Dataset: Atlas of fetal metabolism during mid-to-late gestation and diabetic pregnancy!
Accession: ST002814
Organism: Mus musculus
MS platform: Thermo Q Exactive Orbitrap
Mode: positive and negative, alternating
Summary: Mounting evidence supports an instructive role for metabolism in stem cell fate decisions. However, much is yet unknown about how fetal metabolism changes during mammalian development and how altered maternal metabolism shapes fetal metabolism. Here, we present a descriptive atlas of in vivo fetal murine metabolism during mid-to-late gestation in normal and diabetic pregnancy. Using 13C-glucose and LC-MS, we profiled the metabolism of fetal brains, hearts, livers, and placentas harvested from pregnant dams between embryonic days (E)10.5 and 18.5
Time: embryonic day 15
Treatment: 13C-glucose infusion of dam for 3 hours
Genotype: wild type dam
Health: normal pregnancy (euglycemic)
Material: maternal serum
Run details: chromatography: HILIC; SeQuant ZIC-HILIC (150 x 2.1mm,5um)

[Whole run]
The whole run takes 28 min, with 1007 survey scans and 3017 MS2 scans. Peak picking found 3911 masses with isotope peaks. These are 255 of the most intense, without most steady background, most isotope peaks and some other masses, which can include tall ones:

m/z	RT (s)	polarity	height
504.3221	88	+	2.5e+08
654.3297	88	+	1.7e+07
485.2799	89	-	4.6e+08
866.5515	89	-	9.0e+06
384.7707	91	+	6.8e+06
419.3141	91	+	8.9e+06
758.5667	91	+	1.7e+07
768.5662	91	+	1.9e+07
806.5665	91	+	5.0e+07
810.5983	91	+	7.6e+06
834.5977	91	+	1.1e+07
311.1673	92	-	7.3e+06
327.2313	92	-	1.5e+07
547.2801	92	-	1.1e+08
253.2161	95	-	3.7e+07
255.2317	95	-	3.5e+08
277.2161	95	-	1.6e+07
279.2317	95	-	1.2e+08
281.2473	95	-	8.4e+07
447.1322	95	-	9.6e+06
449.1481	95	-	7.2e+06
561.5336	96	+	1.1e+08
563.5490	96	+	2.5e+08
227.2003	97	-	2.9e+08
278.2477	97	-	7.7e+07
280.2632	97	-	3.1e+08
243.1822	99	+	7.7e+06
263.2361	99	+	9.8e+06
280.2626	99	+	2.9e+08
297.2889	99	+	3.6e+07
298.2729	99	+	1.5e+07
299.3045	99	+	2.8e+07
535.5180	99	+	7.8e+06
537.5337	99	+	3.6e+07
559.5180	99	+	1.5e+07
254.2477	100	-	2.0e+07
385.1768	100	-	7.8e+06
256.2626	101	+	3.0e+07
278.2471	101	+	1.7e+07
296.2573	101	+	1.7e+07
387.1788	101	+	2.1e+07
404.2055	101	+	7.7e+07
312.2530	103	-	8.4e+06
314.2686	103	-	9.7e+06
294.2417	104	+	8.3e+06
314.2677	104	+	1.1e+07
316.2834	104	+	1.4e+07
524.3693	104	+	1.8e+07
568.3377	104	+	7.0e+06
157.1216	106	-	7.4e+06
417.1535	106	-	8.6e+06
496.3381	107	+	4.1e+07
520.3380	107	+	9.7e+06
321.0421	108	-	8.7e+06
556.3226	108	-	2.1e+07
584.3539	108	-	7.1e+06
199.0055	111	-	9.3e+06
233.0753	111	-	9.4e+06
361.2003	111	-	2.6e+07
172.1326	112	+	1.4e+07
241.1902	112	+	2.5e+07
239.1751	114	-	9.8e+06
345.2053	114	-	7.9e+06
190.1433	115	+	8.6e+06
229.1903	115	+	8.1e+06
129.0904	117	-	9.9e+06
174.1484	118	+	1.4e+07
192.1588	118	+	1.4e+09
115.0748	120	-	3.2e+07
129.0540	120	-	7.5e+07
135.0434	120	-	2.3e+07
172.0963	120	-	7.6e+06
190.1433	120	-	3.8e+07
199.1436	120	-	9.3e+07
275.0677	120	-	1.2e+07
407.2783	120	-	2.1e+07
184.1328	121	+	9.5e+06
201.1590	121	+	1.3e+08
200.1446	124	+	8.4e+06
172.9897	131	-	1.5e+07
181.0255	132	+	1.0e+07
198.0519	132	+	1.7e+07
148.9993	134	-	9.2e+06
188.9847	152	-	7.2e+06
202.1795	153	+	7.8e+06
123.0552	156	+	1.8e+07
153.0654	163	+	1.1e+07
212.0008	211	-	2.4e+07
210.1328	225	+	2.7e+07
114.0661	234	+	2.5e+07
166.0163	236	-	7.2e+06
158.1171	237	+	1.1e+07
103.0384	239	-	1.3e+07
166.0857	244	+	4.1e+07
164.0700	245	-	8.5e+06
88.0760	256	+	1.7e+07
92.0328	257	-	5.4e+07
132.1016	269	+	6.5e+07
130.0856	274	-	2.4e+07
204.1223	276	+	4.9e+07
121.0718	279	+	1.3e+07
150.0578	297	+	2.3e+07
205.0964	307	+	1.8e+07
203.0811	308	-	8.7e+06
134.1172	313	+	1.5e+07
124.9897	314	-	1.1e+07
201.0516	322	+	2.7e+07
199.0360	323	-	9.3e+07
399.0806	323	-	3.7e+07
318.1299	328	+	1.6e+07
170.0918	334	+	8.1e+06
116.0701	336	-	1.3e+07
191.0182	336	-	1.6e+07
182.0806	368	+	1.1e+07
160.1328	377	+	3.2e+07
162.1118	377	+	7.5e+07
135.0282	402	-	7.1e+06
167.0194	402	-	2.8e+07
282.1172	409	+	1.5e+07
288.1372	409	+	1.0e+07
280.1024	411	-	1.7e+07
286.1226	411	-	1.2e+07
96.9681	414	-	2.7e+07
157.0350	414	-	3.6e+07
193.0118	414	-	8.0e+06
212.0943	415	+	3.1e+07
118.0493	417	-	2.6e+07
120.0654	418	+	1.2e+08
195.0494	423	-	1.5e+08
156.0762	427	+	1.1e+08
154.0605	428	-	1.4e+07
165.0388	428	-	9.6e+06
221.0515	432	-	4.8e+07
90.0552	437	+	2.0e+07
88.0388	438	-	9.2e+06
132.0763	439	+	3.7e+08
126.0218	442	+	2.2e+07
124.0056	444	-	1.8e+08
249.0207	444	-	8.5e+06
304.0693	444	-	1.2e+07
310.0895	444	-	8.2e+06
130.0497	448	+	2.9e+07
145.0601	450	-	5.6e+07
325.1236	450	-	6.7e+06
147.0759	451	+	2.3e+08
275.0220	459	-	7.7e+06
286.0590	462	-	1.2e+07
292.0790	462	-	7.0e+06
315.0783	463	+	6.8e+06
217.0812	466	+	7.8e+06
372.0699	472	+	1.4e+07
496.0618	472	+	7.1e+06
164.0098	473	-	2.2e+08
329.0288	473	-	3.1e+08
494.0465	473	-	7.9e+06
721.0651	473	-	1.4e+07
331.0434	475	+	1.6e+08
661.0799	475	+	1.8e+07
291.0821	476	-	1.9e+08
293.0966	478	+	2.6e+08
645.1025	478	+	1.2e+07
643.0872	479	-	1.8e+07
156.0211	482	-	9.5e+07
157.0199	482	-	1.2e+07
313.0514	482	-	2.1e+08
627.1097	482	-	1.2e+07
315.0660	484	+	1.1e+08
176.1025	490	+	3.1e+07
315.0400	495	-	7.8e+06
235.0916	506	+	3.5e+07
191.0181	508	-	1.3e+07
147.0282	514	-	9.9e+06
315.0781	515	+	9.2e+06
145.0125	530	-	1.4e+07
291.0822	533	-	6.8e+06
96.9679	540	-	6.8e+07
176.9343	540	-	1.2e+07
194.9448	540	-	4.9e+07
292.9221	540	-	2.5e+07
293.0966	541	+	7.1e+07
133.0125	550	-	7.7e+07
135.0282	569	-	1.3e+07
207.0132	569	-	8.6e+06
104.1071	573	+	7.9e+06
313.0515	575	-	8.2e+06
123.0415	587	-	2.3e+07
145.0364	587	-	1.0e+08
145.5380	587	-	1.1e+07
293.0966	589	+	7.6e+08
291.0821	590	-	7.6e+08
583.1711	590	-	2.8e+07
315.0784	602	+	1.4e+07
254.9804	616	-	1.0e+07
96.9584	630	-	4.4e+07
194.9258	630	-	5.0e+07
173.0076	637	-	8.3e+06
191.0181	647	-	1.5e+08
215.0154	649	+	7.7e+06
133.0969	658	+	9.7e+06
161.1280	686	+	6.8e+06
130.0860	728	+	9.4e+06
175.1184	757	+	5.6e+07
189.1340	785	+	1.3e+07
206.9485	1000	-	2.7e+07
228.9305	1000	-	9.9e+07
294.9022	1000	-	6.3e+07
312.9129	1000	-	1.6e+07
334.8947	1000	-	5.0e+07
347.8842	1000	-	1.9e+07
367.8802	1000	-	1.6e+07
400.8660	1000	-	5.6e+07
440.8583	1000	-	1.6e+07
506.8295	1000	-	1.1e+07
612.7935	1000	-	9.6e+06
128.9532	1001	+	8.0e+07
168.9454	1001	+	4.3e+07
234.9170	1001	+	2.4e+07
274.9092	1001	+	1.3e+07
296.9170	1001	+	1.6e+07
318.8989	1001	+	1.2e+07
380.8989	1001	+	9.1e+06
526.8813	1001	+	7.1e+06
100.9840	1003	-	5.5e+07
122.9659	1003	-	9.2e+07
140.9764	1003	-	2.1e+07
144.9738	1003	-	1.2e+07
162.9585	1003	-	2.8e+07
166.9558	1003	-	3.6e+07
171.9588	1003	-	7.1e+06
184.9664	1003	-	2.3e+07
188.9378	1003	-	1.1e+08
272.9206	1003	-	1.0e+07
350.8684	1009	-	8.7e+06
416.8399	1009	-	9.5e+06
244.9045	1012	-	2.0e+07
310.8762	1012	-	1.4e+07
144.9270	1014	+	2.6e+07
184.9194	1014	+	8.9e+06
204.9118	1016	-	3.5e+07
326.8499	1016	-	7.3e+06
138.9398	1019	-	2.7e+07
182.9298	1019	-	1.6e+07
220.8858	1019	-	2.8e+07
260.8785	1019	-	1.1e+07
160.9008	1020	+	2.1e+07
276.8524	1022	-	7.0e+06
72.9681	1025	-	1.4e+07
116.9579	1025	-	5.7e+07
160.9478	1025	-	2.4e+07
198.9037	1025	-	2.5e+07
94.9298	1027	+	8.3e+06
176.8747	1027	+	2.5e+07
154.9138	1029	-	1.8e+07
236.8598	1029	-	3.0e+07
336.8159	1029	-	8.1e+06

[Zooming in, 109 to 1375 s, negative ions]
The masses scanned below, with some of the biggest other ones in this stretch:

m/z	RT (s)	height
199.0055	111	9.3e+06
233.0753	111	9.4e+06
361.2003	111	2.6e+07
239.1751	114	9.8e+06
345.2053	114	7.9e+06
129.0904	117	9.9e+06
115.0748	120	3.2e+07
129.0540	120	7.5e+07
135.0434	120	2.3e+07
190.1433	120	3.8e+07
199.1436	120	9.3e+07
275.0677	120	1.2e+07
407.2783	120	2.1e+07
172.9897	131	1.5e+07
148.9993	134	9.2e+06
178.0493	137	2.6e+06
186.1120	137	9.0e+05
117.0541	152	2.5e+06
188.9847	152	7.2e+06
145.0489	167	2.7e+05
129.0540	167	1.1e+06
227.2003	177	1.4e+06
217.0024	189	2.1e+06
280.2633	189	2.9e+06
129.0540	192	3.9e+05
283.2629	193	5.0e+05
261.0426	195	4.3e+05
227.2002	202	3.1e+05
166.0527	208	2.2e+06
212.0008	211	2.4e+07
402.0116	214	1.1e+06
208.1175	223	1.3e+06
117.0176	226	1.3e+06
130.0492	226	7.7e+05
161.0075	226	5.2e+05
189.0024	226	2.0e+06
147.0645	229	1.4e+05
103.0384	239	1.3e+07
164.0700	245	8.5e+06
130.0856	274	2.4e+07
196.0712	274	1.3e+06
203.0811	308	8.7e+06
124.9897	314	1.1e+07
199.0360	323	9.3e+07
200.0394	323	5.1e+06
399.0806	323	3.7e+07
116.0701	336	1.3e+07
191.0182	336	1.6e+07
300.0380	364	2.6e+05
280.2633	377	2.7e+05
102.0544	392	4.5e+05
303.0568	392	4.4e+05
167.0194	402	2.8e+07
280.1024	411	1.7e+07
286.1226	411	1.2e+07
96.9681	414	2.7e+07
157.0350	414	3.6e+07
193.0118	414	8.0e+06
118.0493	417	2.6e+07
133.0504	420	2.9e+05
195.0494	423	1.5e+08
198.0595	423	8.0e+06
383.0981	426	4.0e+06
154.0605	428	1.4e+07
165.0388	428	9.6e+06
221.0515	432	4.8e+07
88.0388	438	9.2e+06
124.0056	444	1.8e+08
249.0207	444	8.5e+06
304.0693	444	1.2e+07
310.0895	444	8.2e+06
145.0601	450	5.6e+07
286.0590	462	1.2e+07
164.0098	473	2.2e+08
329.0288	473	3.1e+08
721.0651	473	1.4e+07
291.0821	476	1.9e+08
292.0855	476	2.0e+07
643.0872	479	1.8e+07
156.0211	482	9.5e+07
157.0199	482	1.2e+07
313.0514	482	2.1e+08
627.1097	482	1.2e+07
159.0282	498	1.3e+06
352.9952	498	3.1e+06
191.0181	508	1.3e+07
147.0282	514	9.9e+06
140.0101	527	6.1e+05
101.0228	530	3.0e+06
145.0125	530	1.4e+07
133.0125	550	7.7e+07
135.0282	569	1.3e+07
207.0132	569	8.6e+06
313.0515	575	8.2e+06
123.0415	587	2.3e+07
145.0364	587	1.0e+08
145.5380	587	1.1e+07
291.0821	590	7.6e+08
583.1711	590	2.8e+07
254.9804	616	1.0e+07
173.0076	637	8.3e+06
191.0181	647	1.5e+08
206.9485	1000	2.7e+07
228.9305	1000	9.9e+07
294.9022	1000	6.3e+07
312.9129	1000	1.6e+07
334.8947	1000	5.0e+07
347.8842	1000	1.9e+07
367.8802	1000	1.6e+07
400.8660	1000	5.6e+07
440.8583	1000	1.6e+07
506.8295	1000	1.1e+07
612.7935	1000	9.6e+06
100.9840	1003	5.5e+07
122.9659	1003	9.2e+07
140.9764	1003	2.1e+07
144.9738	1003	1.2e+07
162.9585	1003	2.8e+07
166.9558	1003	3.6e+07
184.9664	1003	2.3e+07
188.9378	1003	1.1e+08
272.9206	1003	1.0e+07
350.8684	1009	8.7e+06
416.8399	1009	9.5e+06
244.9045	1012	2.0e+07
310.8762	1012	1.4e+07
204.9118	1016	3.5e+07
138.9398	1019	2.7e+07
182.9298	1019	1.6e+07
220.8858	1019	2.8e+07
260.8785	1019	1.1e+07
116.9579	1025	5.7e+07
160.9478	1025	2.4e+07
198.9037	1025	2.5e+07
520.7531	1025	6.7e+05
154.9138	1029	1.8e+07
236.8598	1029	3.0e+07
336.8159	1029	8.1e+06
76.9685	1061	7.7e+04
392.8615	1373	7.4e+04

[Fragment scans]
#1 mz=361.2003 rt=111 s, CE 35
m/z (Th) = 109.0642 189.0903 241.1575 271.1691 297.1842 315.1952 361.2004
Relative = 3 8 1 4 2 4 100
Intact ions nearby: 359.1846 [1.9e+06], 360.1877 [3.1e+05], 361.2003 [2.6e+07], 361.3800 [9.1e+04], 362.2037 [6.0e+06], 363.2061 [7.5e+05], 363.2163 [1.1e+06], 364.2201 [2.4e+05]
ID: Composition C21H29O5-; not identified further.

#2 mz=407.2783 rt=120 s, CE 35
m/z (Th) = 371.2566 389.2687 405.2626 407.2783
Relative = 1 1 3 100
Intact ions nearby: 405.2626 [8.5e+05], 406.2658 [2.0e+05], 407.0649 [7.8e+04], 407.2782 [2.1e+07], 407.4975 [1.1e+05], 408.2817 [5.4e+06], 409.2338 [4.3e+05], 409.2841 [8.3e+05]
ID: Composition C24H39O5-; not identified further.

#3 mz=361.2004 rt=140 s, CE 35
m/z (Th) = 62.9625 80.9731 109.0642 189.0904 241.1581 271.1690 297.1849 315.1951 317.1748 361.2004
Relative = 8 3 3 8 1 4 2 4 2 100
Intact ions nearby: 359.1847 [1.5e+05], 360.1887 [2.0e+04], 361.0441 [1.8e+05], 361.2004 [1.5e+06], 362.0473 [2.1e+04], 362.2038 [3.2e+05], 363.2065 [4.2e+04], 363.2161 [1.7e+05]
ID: Composition C21H29O5-; not identified further.

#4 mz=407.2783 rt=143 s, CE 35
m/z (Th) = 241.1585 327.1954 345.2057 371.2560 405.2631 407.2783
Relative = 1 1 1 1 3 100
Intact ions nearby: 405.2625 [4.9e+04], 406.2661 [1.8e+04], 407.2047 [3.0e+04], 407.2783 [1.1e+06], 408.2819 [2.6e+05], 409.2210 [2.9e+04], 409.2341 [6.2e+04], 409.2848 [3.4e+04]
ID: Composition C24H39O5-; not identified further.

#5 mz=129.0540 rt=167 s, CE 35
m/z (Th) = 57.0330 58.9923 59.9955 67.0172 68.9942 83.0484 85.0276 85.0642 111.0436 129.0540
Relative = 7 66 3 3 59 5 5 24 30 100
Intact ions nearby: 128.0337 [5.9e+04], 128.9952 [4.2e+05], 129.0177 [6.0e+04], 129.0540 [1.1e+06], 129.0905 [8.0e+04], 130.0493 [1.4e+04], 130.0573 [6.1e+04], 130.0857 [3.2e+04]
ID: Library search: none. No formula scored well. Precursor loses H2O to 111.0436, CO2 to 85.0642.

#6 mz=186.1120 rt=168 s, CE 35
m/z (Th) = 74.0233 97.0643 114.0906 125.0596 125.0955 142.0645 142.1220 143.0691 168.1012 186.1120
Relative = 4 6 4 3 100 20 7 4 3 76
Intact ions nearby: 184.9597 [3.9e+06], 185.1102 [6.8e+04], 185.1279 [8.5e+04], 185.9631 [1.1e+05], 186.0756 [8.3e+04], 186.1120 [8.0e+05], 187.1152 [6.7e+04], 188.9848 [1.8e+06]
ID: Composition C9H16NO3-; not identified further. A better scan would help confirm this. Some main peaks are unassigned, so the spectrum may be mixed.

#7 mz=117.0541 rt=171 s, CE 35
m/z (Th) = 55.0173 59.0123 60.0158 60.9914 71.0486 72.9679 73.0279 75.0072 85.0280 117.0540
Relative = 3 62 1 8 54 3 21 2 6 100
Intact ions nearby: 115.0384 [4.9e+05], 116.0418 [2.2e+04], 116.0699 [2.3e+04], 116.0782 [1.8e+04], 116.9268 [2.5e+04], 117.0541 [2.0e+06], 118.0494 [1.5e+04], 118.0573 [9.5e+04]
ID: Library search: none. No formula scored well. Precursor loses CH2O2 to 71.0486, C4H8 to 60.9914.

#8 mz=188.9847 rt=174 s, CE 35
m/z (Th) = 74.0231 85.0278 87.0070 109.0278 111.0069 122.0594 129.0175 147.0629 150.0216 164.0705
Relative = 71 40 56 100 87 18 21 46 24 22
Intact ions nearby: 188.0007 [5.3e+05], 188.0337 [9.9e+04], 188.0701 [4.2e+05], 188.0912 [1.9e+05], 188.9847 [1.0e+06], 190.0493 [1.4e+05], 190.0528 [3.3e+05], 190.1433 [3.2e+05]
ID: Tentative composition C6H5O5S-. The call may need more than this one scan. Some main peaks are unassigned, so the spectrum may be mixed.

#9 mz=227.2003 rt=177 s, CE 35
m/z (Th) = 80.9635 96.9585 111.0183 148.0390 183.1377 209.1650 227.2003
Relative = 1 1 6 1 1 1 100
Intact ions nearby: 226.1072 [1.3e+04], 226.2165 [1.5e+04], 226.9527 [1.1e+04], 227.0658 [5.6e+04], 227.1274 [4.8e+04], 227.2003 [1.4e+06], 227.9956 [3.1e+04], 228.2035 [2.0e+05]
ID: Tentative composition C14H27O2-. A better scan would help confirm this.

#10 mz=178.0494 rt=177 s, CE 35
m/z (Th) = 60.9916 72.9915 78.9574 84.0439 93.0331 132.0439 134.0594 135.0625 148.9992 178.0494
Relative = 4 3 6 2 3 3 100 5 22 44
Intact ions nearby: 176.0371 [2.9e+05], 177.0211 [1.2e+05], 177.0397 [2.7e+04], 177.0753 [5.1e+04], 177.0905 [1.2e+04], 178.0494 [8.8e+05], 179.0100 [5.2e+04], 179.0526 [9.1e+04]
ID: Tentative composition C9H8NO3-. The call may need more than this one scan.

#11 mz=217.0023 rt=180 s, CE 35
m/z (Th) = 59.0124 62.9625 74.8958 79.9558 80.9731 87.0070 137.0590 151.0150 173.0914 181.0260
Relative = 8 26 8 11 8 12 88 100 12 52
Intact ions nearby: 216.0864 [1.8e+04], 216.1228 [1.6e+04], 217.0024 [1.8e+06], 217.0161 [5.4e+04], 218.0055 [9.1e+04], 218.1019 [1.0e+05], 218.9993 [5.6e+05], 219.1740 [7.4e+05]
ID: Tentative composition C7H6ClN2O4-. A better scan would help confirm this.
Peaks:
181.0260 C7H5N2O4-

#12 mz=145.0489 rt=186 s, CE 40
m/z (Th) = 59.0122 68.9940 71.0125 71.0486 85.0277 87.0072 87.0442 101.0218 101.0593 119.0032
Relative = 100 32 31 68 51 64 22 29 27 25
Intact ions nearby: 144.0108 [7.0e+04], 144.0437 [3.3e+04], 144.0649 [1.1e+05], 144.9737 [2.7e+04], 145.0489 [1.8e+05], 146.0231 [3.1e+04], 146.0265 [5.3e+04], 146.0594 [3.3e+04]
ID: Composition C6H9O4-; not identified further. A better scan would help confirm this. Some main peaks are unassigned, so the spectrum may be mixed.

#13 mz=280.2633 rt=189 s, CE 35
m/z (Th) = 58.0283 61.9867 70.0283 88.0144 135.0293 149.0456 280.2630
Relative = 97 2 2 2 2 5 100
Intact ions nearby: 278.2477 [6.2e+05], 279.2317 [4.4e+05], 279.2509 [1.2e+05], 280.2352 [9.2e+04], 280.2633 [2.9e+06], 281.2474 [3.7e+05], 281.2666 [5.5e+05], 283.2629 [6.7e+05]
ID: Composition C18H34NO-; not identified further.

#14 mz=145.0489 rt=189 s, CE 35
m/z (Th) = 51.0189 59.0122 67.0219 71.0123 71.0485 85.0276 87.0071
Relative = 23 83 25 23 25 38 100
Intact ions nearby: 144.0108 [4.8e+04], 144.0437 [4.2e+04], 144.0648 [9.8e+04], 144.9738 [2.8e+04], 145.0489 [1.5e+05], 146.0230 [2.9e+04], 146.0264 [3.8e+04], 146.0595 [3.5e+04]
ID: Composition C6H9O4-; not identified further. A better scan would help confirm this. Some main peaks are unassigned, so the spectrum may be mixed.

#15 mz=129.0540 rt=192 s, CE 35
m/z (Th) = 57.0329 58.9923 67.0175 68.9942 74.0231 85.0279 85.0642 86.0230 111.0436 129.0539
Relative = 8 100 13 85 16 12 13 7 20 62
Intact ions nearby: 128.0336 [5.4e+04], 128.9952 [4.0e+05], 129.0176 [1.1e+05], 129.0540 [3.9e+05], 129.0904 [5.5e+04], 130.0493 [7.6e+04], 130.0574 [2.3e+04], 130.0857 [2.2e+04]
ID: Tentative composition C6H9O3-. The spectrum may be mixed.

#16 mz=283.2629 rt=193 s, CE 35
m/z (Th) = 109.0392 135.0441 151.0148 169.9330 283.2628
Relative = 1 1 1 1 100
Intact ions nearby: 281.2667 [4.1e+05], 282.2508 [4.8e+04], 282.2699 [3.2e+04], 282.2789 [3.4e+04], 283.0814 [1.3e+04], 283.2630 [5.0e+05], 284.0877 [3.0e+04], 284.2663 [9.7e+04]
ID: Composition C18H35O2-; not identified further.

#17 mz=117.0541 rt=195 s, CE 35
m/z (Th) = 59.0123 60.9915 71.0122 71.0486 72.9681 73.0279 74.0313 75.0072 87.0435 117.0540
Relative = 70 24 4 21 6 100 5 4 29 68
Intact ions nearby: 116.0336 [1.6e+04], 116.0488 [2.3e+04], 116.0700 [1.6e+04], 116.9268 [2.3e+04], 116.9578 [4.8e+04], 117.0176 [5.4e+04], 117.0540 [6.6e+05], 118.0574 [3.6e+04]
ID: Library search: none. No formula scored well. Precursor loses CH2O to 87.0435, CH2O2 to 71.0486, C4H8 to 60.9915.

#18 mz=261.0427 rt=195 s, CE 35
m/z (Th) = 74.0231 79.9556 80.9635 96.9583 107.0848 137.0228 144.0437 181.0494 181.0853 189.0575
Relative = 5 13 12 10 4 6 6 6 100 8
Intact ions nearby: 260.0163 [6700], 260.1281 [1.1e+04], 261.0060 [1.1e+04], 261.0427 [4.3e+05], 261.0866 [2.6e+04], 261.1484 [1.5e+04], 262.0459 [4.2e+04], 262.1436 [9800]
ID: Tentative composition C10H13O6S-.

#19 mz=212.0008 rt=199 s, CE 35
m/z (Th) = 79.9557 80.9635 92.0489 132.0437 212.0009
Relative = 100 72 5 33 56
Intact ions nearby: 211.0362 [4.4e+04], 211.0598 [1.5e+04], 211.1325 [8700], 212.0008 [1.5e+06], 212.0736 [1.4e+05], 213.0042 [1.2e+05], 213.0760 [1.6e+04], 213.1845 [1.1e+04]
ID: Composition C8H6NO4S-; not identified further. A better scan would help confirm this. Some main peaks are unassigned, so the spectrum may be mixed.

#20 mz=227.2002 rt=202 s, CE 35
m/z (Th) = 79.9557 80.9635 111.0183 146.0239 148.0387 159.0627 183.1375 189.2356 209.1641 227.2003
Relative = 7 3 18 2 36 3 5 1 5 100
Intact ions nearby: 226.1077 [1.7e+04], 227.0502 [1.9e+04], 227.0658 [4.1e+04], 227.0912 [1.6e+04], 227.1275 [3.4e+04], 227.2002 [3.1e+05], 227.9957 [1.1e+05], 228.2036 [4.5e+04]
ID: Tentative composition C14H27O2-. A better scan would help confirm this.

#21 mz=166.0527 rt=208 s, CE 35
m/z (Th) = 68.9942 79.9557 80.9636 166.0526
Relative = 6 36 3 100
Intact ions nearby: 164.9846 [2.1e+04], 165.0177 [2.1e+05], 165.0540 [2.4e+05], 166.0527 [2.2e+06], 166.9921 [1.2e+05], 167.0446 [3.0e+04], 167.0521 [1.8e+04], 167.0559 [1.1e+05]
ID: Reads as inorganic or metal-containing ion. A better scan would help confirm this.

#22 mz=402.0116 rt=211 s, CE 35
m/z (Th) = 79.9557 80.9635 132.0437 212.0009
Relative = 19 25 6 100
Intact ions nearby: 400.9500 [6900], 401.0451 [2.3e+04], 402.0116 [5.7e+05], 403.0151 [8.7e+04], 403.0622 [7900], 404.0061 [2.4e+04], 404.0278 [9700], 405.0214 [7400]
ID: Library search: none. Candidate ion formulas, none certain: C14H12NO11S-, score 0.23.

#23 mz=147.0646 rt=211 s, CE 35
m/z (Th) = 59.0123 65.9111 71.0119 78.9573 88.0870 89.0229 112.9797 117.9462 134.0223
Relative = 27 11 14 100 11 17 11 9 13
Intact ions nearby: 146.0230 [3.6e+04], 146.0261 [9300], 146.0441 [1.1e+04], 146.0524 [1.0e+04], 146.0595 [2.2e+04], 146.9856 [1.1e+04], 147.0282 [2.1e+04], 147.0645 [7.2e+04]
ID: Composition C6H11O4-; not identified further. A better scan would help confirm this. Some main peaks are unassigned, so the spectrum may be mixed.

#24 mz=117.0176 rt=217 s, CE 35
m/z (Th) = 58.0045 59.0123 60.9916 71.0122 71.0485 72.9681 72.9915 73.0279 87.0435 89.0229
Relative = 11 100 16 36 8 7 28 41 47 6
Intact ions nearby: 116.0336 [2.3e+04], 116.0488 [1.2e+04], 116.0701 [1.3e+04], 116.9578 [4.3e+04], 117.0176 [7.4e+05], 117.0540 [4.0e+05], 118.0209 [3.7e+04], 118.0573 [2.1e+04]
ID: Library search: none. No formula scored well. Precursor loses CO2 to 73.0279, CH2O2 to 71.0122.

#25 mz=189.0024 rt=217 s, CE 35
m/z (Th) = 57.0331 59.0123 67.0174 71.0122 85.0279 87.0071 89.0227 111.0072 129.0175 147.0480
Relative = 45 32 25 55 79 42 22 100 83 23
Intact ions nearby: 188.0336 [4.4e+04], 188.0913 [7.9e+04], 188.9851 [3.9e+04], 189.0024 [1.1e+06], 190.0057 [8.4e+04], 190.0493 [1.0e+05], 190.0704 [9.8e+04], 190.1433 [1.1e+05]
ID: C6H5O7-; most likely C6H6O7 as [M-H]-. No structure assigned. Some main peaks are unassigned, so the spectrum may be mixed.

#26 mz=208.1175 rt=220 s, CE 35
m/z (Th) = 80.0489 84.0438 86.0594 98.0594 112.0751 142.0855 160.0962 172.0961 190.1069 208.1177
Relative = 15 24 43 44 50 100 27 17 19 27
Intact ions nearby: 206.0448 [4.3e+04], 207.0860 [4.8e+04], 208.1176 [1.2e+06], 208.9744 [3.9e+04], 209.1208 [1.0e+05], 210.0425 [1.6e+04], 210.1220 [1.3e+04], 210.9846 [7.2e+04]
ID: Composition C8H18NO5-; not identified further.

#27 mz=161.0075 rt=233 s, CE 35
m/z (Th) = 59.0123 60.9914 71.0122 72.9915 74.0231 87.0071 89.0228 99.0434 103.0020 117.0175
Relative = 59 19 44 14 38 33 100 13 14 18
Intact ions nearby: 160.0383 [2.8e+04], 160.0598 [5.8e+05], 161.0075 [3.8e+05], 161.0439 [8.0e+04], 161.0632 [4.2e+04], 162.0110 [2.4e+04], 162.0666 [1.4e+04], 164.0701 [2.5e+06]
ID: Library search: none. No formula scored well. Precursor loses CO2 to 117.0175, C2H2O3 to 87.0071.

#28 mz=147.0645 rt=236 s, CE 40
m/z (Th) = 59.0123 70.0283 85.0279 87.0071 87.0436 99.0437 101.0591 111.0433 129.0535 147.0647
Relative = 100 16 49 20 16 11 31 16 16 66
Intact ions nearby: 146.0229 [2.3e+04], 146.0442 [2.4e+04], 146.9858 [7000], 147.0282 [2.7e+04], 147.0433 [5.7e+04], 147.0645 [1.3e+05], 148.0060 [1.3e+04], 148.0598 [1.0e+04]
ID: Composition C6H11O4-; not identified further. A better scan would help confirm this.

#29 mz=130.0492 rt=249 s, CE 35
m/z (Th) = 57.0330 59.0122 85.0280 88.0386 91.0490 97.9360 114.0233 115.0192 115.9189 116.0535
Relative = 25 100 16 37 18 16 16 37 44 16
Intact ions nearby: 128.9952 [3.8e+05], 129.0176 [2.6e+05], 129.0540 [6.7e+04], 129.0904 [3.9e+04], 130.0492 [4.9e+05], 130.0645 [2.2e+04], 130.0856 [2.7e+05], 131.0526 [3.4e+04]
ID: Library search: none. No formula scored well. Precursor loses C2H2O to 88.0386, CH3NO to 85.0280.

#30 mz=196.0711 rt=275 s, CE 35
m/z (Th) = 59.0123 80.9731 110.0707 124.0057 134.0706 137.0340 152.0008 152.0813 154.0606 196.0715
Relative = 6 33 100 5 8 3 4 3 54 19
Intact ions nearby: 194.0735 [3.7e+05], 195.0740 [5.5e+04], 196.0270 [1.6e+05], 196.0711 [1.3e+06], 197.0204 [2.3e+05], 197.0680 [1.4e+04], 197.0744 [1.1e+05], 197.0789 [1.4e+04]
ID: [M-H]- of C8H11N3O3; best candidate, uncertain: N-Acetylhistidine, CC(=O)NC(Cc1cnc[nH]1)C(=O)O.

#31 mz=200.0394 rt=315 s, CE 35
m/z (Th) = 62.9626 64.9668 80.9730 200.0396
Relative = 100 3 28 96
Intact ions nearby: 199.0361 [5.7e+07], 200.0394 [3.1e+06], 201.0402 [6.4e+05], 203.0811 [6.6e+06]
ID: Reads as inorganic or metal-containing ion.

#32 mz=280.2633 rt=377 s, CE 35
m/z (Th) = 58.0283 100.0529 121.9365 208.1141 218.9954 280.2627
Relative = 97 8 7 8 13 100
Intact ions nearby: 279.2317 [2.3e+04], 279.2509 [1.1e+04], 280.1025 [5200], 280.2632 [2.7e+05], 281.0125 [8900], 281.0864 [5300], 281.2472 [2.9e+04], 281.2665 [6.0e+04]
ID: Tentative composition C18H34NO-.

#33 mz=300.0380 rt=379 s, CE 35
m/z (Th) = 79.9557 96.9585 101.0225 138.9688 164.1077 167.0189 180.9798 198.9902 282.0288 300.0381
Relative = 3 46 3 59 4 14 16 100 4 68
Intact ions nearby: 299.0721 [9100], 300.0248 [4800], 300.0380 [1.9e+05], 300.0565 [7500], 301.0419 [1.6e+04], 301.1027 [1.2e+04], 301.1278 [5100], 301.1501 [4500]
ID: Composition C8H14NO9S-; not identified further.

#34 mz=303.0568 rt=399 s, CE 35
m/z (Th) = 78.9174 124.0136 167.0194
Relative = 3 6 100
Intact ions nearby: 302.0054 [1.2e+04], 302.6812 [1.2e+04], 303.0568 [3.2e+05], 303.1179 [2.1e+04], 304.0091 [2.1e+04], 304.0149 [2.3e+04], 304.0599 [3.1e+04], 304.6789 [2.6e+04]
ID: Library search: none. Candidate ion formulas, none certain: C9H11N4O8-, score 0.38.

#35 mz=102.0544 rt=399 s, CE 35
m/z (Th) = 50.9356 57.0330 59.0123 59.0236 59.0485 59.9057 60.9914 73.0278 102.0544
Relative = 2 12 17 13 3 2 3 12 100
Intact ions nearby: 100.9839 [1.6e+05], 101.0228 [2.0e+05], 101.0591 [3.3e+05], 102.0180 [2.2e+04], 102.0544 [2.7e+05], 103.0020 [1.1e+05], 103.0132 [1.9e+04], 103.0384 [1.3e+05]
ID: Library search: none. No formula scored well. Precursor loses HNCO to 59.0485, CH3NO to 57.0330.

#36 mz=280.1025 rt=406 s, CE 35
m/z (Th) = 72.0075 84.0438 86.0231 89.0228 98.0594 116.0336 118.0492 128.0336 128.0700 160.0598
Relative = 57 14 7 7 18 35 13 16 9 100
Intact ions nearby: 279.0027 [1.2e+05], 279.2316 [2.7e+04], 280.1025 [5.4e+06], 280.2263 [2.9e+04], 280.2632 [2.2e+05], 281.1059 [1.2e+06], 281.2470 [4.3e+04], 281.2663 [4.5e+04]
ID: C10H18NO8-; most likely C10H19NO8 as [M-H]-. No structure assigned.

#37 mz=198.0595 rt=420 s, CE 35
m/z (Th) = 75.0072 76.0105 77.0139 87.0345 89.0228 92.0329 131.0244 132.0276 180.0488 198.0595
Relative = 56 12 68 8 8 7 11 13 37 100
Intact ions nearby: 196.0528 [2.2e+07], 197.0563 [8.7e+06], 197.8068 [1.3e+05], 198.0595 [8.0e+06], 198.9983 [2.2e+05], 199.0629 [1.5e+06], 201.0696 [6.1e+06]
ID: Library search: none. No formula scored well. Precursor loses H2O to 180.0488.

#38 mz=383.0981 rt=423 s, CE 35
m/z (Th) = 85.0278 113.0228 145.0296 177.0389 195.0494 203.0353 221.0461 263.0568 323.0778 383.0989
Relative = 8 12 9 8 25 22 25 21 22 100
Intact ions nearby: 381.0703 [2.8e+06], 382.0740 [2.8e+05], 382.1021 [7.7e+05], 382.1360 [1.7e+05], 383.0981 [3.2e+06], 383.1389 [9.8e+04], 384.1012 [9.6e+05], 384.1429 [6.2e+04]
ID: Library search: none. Candidate ion formulas, none certain: C18H15N4O6-, score 0.30. Precursor loses C2H4O2 to 323.0778, C6H10O5 to 221.0461, C6H12O6 to 203.0353.

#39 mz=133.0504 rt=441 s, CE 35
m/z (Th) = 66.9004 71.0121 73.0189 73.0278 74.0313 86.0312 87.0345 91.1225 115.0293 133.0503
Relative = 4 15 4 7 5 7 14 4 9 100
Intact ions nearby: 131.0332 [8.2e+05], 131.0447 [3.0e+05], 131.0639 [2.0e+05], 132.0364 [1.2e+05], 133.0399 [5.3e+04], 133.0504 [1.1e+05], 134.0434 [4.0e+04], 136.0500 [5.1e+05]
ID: Tentative composition C5H9O4-. A better scan would help confirm this.

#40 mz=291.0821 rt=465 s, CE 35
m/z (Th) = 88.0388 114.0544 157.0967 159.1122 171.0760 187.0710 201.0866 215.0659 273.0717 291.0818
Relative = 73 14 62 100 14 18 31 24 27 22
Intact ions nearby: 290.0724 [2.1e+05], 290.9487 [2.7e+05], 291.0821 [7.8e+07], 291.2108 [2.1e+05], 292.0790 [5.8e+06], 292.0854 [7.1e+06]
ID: Best structure, with high confidence: EDTA, O=C(O)CN(CCN(CC(=O)O)CC(=O)O)CC(=O)O (C10H16N2O8, [M-H]-).

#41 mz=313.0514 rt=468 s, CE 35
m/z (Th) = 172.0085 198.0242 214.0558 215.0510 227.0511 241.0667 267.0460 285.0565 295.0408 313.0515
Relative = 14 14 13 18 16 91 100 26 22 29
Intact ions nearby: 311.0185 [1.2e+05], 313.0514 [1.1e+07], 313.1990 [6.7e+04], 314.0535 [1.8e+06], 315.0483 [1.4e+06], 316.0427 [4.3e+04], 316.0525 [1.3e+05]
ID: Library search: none. No formula scored well. Precursor loses H2O to 295.0408, CO to 285.0565, CH2O2 to 267.0460, C3H2O3 to 227.0511.

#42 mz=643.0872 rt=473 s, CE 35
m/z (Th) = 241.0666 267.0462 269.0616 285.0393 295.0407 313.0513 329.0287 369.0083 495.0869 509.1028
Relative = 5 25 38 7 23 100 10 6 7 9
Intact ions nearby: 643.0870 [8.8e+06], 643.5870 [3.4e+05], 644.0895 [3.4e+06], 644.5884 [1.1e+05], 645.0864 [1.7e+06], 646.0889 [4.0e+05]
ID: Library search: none. Candidate ion formulas, none certain: C22H28O20P-, score 0.43.

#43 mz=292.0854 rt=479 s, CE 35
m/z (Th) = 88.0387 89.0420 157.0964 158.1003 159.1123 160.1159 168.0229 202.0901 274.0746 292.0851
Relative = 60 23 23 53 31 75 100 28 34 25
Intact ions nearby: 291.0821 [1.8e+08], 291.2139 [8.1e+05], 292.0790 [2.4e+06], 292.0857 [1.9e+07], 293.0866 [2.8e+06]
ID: Composition C10H15N2O8-; not identified further. The selected precursor is its M+1 isotope peak.

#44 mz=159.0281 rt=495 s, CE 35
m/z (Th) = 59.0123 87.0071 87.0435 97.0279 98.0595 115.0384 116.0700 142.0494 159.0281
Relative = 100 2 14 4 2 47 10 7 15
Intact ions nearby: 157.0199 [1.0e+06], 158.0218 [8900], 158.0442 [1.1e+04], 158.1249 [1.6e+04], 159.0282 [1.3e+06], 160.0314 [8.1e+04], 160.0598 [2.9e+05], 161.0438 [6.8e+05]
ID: [M-H]- of C6H8O5; best candidate, uncertain: 2-oxoadipate, O=C(O)CCCC(=O)C(=O)O. Some main peaks are unassigned, so the spectrum may be mixed.

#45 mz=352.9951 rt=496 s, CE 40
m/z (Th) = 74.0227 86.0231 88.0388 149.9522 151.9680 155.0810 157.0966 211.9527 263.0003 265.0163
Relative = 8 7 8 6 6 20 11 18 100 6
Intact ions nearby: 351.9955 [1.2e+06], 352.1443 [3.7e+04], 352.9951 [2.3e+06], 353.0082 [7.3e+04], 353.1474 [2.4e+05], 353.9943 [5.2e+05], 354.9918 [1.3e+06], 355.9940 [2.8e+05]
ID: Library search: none. Candidate ion formulas, none certain: C8H10N4O8PS-, score 0.15.

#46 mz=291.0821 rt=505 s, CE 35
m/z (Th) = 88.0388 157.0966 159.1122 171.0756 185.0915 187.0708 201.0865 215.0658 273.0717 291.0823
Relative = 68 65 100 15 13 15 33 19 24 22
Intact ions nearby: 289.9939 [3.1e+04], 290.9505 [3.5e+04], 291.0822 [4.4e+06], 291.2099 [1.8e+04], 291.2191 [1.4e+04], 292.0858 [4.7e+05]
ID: Best structure, with high confidence: EDTA, O=C(O)CN(CCN(CC(=O)O)CC(=O)O)CC(=O)O (C10H16N2O8, [M-H]-).

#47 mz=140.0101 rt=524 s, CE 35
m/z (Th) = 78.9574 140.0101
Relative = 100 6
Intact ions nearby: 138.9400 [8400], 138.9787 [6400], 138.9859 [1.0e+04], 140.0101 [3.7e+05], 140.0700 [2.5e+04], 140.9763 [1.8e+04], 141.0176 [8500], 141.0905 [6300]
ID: Likely Ethanolamine phosphate, NCCOP(=O)(O)O (C2H8NO4P, [M-H]-). Some main peaks are unassigned, so the spectrum may be mixed.

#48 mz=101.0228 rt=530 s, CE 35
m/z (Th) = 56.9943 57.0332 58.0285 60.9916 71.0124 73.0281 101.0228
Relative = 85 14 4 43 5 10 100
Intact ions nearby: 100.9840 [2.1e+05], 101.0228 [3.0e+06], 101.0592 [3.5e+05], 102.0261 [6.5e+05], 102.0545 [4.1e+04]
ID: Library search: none. No formula scored well. Precursor loses CO to 73.0281, CO2 to 57.0332.

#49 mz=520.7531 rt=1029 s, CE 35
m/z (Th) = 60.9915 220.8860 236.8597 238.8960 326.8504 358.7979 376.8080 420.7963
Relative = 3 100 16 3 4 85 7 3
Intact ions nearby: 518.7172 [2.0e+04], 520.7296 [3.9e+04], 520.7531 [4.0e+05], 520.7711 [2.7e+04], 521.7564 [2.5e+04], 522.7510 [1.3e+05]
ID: Reads as inorganic or metal-containing ion.

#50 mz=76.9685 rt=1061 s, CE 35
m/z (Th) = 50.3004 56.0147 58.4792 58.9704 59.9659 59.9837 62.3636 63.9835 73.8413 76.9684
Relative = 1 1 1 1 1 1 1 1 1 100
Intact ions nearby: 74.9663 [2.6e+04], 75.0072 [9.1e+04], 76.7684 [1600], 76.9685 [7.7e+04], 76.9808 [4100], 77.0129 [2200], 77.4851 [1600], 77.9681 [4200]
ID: Reads as inorganic or metal-containing ion.

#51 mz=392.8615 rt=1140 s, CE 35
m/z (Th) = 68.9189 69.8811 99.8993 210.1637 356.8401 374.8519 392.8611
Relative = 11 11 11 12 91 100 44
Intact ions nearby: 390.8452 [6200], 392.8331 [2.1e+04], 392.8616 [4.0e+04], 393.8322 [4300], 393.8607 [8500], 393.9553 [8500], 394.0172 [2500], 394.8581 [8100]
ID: Reads as inorganic or metal-containing ion.

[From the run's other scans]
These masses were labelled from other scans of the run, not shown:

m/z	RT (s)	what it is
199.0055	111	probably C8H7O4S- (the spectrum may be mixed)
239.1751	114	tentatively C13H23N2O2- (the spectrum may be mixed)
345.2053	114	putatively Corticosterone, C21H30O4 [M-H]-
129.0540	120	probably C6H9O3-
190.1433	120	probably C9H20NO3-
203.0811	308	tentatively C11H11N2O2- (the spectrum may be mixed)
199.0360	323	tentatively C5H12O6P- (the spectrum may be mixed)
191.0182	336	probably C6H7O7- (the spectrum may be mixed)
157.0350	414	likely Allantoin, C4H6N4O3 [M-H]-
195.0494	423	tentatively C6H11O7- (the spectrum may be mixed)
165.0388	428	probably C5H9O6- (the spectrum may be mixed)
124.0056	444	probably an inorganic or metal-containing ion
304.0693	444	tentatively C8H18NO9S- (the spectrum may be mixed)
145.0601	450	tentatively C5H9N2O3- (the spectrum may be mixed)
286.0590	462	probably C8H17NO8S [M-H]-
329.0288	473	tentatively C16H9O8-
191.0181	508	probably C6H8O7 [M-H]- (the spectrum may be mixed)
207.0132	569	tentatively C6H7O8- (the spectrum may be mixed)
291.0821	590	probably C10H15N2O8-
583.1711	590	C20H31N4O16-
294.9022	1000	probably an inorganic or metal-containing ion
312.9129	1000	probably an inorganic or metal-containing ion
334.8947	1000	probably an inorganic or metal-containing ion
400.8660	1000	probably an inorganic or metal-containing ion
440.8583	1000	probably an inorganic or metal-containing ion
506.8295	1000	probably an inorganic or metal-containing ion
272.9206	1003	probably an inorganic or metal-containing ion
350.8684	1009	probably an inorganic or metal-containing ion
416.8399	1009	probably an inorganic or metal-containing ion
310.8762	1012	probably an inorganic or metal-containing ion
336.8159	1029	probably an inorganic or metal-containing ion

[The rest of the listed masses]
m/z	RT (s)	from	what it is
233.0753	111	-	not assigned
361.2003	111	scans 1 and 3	probably C21H29O5-
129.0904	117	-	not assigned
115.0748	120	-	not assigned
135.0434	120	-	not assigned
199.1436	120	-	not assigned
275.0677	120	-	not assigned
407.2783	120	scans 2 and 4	probably C24H39O5-
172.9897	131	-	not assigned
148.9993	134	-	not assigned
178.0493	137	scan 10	tentatively C9H8NO3-
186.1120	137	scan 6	probably C9H16NO3- (the spectrum may be mixed)
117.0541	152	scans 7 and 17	not assigned
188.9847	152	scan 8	tentatively C6H5O5S- (the spectrum may be mixed)
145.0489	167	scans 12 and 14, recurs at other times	probably C6H9O4- (the spectrum may be mixed) (perhaps background, or a peak's tail)
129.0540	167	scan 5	not assigned
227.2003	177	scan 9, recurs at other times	tentatively C14H27O2- (perhaps background, or a peak's tail)
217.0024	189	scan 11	tentatively C7H6ClN2O4-
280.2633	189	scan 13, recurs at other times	probably C18H34NO- (perhaps background, or a peak's tail)
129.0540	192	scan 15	tentatively C6H9O3- (the spectrum may be mixed)
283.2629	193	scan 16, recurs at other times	probably C18H35O2- (perhaps background, or a peak's tail)
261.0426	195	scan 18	tentatively C10H13O6S-
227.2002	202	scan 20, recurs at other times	tentatively C14H27O2- (perhaps background, or a peak's tail)
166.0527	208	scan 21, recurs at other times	probably an inorganic or metal-containing ion (perhaps background, or a peak's tail)
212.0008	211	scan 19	probably C8H6NO4S- (the spectrum may be mixed)
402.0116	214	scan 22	not assigned
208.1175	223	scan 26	probably C8H18NO5-
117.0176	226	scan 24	not assigned
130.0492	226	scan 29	not assigned
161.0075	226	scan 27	not assigned
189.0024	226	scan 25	probably C6H6O7 [M-H]- (the spectrum may be mixed)
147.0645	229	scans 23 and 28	probably C6H11O4- (the spectrum may be mixed)
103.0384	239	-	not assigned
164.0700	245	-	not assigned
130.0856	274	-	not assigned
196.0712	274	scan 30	tentatively N-Acetylhistidine, C8H11N3O3 [M-H]-
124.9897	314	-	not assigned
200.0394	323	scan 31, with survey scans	probably an isotope peak of 199.0360
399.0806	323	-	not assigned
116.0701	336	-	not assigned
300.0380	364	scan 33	probably C8H14NO9S-
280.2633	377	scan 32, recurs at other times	tentatively C18H34NO- (perhaps background, or a peak's tail)
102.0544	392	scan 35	not assigned
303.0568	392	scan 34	not assigned
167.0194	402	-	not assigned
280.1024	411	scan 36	probably C10H19NO8 [M-H]-
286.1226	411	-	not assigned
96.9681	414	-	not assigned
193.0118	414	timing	probably [M+Cl]- of the molecule that gives 157.0350 (likely Allantoin)
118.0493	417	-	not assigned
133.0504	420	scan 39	tentatively C5H9O4-
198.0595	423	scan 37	not assigned
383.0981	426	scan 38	not assigned
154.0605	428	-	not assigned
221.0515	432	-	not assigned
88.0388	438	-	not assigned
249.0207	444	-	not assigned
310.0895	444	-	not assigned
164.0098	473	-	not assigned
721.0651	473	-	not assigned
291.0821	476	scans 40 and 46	likely EDTA, C10H16N2O8 [M-H]-, usually a lab contaminant
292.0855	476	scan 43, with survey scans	probably an isotope peak of 291.0821
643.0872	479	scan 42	not assigned
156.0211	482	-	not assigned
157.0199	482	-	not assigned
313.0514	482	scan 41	not assigned
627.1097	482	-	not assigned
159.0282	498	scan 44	tentatively 2-oxoadipate, C6H8O5 [M-H]- (the spectrum may be mixed)
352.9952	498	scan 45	not assigned
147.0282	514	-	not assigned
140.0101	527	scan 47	likely Ethanolamine phosphate, C2H8NO4P [M-H]- (the spectrum may be mixed)
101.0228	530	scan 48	not assigned
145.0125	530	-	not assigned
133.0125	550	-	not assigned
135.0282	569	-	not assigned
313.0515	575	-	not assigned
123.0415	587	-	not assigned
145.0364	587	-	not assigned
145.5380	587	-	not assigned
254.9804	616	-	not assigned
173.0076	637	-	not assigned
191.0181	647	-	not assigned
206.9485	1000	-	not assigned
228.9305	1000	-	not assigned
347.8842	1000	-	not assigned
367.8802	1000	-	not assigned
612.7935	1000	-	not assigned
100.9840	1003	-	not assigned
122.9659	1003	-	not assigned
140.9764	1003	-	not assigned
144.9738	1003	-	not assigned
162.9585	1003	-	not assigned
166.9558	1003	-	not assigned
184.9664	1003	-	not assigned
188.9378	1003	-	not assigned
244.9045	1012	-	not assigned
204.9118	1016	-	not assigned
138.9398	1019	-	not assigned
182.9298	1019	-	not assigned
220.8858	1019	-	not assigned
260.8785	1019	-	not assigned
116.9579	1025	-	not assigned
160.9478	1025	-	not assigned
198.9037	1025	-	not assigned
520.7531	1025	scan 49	probably an inorganic or metal-containing ion
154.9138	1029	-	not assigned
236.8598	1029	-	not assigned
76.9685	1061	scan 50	probably an inorganic or metal-containing ion
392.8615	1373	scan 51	probably an inorganic or metal-containing ion

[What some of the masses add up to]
- At 414 s, 2 masses probably come from one molecule, likely Allantoin (C4H6N4O3): 157.0350 [M-H]- and 193.0118 [M+Cl]-.